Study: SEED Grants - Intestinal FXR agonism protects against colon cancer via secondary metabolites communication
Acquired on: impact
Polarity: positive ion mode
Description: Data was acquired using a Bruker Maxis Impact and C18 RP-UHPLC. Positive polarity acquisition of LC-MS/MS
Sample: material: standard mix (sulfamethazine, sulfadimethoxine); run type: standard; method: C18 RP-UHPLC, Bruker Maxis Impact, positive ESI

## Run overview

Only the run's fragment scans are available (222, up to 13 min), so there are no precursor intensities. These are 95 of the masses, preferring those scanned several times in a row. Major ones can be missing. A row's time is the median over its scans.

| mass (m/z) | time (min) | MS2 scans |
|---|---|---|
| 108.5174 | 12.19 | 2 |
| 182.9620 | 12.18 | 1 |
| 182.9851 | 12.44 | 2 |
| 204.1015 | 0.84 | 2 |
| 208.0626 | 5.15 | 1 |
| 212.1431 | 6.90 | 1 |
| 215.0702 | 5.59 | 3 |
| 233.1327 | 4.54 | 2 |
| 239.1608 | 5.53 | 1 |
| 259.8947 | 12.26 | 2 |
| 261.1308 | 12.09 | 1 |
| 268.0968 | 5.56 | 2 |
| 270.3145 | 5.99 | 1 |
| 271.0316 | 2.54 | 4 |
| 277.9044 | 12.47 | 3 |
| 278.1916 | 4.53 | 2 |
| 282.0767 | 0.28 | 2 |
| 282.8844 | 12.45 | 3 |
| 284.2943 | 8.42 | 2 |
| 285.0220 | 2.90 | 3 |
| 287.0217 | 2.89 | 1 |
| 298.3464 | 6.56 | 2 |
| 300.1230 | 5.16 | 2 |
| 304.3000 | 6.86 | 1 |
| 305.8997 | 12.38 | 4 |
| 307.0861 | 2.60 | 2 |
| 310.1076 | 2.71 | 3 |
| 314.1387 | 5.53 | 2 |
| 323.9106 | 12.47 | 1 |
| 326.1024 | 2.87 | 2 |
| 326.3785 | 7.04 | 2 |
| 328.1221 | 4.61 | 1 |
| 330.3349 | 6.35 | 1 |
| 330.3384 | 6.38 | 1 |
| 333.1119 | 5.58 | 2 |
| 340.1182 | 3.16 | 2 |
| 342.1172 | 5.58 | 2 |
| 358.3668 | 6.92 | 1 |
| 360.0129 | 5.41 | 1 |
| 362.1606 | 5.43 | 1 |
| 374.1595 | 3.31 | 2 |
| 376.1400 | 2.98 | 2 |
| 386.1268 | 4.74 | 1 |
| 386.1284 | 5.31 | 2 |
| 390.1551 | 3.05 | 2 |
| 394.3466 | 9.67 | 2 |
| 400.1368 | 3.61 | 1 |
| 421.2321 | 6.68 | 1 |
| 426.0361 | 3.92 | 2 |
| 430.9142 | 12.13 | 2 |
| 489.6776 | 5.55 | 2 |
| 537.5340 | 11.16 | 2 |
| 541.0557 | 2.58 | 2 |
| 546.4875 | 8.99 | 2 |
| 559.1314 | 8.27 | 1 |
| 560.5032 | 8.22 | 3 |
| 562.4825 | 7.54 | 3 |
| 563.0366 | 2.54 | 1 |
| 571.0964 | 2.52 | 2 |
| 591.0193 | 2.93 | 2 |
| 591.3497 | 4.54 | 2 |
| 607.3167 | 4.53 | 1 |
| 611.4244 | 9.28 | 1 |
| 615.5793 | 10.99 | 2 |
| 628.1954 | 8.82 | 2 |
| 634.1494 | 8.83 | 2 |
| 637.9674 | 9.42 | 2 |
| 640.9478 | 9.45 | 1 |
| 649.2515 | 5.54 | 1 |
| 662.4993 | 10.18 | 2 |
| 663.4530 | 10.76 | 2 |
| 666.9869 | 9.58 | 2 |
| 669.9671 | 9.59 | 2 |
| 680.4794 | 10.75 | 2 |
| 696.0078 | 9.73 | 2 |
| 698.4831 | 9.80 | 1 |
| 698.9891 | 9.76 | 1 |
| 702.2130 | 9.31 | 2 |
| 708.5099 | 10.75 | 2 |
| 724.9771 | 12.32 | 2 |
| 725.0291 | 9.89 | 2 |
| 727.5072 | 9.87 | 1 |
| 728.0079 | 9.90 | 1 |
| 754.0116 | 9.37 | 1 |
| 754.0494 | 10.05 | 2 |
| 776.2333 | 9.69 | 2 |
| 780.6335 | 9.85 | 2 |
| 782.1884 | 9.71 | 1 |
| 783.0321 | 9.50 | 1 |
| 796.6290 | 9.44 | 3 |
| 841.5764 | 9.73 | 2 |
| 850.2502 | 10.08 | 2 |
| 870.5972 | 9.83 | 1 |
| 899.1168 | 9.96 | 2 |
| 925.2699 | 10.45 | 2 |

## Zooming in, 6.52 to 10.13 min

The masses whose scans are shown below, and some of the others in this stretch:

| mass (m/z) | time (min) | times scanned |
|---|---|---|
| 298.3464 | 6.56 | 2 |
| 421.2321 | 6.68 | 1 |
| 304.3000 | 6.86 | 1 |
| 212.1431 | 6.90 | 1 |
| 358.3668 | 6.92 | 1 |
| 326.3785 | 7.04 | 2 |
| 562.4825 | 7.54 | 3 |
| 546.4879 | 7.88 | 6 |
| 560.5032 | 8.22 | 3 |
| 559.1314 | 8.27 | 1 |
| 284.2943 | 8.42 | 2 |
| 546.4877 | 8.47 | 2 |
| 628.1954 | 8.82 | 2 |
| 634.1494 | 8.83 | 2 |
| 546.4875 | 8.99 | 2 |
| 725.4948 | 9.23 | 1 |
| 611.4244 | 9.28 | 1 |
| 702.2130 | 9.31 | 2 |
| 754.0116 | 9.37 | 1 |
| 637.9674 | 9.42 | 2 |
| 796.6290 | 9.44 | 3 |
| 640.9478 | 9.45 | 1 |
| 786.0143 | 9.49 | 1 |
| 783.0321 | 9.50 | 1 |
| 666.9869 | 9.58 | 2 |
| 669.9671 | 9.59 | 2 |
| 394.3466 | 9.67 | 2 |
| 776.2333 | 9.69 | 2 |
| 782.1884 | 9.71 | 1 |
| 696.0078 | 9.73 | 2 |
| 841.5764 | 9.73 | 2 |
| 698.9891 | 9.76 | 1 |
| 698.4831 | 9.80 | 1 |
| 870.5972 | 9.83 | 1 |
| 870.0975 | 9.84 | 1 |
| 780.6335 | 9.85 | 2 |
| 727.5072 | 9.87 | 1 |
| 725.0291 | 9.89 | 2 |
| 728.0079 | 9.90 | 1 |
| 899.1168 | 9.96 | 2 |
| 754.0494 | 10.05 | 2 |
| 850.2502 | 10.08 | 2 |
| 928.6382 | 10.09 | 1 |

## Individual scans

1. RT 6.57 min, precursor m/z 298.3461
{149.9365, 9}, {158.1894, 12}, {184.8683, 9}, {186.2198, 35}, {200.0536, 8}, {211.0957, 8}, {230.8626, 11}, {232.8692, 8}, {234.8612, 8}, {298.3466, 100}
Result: Ion formula probably C20H44N+.

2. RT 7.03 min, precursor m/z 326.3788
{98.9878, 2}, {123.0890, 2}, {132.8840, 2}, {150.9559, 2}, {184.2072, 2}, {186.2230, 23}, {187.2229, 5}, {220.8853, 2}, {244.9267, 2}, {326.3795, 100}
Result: Ion formula C22H48N+; adduct and structure open. A better scan would help confirm this.

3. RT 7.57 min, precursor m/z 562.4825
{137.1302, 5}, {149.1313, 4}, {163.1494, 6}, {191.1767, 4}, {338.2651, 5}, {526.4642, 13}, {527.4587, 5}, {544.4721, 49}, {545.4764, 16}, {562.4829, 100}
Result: Ion formula probably C35H64NO4+. A better scan would help confirm this. Confidence 0.84.
Structure candidates for C35H63NO4 [M+H]+, most likely first:
  35-aminobacteriohopane-31,32,33,34-tetrol, CC(CC(O)C(O)C(O)C(O)CN)C1CCC2(C)C1CCC1(C)C2CCC2C3(C)CCCC(C)(C)C3CCC21C, p=10%
  not listed, p=90%
Fragment ions:
  149.1313 = C11H17+
  544.4721 = C35H62NO3+ (loss of H2O)
  562.4829 = C35H64NO4+ precursor

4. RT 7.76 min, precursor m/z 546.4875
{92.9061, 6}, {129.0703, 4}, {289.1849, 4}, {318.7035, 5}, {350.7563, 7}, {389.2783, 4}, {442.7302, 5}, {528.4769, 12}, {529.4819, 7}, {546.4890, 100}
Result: Ion formula probably C35H64NO3+.

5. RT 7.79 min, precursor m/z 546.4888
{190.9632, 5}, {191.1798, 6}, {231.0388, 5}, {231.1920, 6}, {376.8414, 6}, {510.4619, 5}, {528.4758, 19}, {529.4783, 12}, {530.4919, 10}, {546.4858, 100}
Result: Ion formula probably C35H64NO3+. A better scan would help confirm this.

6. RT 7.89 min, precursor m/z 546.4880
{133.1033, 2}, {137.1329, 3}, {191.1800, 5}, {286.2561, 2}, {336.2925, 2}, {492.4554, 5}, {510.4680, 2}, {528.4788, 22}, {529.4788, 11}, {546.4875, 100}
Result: Ion formula probably C35H64NO3+. Confidence 0.82.
Fragment ions:
  137.1329 = C10H17+
  191.1800 = C14H23+
  492.4554 = C35H58N+ (loss of 3 H2O)
  510.4680 = C35H60NO+ (loss of 2 H2O)
  528.4788 = C35H62NO2+ (loss of H2O)
  546.4875 = C35H64NO3+ precursor

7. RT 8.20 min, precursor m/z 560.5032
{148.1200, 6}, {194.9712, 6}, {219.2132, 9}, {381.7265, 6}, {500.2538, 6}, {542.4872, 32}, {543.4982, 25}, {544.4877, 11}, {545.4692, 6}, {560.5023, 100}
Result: Ion formula probably C36H66NO3+.

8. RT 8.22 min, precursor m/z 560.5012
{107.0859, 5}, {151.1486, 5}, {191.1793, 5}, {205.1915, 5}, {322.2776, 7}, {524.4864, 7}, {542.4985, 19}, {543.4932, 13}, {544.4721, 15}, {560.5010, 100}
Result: Small ions: 151.1486 C11H19+, 107.0859 C8H11+.

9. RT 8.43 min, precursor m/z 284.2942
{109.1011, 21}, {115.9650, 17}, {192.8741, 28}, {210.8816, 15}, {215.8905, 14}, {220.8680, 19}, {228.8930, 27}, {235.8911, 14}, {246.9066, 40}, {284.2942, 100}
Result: Ion formula probably C18H38NO+. Much of the strong signal is not assigned to this ion.

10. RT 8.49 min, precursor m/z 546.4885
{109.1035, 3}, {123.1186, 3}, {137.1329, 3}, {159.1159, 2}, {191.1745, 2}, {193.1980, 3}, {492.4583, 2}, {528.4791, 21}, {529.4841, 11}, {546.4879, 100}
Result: Ion formula probably C35H64NO3+. Confidence 0.79.
Fragment ions:
  137.1329 = C10H17+
  159.1159 = C12H15+
  492.4583 = C35H58N+ (loss of 3 H2O)
  528.4791 = C35H62NO2+ (loss of H2O)
  529.4841 = C35H63NO2+•
  546.4879 = C35H64NO3+ precursor

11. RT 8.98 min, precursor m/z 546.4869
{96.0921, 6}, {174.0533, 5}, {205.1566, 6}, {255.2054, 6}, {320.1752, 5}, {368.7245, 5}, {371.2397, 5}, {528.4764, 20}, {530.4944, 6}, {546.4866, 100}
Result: Ion formula probably C35H64NO3+.

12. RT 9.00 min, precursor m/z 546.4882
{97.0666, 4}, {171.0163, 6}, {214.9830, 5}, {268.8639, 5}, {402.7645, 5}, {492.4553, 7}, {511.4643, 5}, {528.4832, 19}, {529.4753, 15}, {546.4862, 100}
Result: Ion formula probably C35H64NO3+.

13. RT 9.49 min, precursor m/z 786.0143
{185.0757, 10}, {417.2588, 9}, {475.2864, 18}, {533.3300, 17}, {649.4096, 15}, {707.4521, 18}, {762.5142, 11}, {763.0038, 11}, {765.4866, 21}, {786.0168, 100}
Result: No annotation.

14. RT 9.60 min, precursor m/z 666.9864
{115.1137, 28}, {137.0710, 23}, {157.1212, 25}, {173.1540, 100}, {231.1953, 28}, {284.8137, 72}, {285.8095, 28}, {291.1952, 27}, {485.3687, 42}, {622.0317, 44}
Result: Small ions: 173.1540 C10H21O2+, 137.0710 C7H9N2O+.

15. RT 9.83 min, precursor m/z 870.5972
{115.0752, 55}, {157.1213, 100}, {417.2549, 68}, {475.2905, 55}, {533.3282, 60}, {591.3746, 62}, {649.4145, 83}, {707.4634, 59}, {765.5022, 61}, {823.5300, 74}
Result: Small ions: 115.0752 C6H11O2+.

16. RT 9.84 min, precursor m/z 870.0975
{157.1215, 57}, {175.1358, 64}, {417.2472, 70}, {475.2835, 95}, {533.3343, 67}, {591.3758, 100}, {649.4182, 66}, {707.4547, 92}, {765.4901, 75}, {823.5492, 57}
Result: Not annotated.

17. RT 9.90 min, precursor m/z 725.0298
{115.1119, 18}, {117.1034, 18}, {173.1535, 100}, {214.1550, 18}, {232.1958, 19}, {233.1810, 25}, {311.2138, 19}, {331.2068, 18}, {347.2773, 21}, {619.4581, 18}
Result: Small ions: 173.1535 C10H21O2+, 115.1119 C7H15O+.

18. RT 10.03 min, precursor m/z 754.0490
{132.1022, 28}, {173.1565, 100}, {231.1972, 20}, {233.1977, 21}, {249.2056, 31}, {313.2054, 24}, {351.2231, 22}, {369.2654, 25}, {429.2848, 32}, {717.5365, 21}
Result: Small ions: 132.1022 C6H14NO2+.

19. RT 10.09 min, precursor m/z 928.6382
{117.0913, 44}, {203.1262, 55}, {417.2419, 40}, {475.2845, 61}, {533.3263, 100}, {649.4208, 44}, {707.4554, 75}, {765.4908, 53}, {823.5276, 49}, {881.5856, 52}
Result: Small ions: 117.0913 C6H13O2+.

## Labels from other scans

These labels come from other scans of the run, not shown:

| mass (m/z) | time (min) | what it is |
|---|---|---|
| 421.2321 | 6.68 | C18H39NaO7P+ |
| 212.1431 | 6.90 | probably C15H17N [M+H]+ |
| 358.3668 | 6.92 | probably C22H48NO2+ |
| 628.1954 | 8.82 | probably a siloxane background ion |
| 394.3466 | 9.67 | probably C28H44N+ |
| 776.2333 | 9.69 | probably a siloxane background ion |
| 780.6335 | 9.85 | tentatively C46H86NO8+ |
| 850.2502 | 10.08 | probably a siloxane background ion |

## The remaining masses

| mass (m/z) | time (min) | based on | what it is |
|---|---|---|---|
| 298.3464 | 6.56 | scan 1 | tentatively C20H44N+ |
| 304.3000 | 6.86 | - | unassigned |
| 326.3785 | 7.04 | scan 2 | probably C22H48N+ |
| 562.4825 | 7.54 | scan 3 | tentatively C35H64NO4+ |
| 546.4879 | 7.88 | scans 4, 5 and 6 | tentatively C35H64NO3+ |
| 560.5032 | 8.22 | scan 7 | tentatively C36H66NO3+ |
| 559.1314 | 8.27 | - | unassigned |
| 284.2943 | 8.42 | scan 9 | tentatively C18H38NO+ (the spectrum may be mixed) |
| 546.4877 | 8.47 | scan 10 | tentatively C35H64NO3+ |
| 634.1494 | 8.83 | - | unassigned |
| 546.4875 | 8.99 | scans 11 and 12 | tentatively C35H64NO3+ |
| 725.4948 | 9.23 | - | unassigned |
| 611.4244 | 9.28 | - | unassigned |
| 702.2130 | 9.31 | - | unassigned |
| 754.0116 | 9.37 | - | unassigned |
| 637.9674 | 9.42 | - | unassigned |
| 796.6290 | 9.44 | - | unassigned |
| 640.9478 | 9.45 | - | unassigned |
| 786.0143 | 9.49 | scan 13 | unassigned |
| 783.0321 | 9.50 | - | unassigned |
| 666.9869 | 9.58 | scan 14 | unassigned |
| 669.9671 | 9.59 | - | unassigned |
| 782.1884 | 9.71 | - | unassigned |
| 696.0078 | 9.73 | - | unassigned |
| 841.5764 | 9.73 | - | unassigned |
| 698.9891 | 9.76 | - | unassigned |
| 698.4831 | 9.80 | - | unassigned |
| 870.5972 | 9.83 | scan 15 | unassigned |
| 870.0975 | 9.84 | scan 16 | unassigned |
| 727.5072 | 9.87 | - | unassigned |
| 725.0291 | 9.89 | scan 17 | unassigned |
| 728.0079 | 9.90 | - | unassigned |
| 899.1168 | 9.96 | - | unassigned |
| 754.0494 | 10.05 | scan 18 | unassigned |
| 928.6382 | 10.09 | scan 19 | unassigned |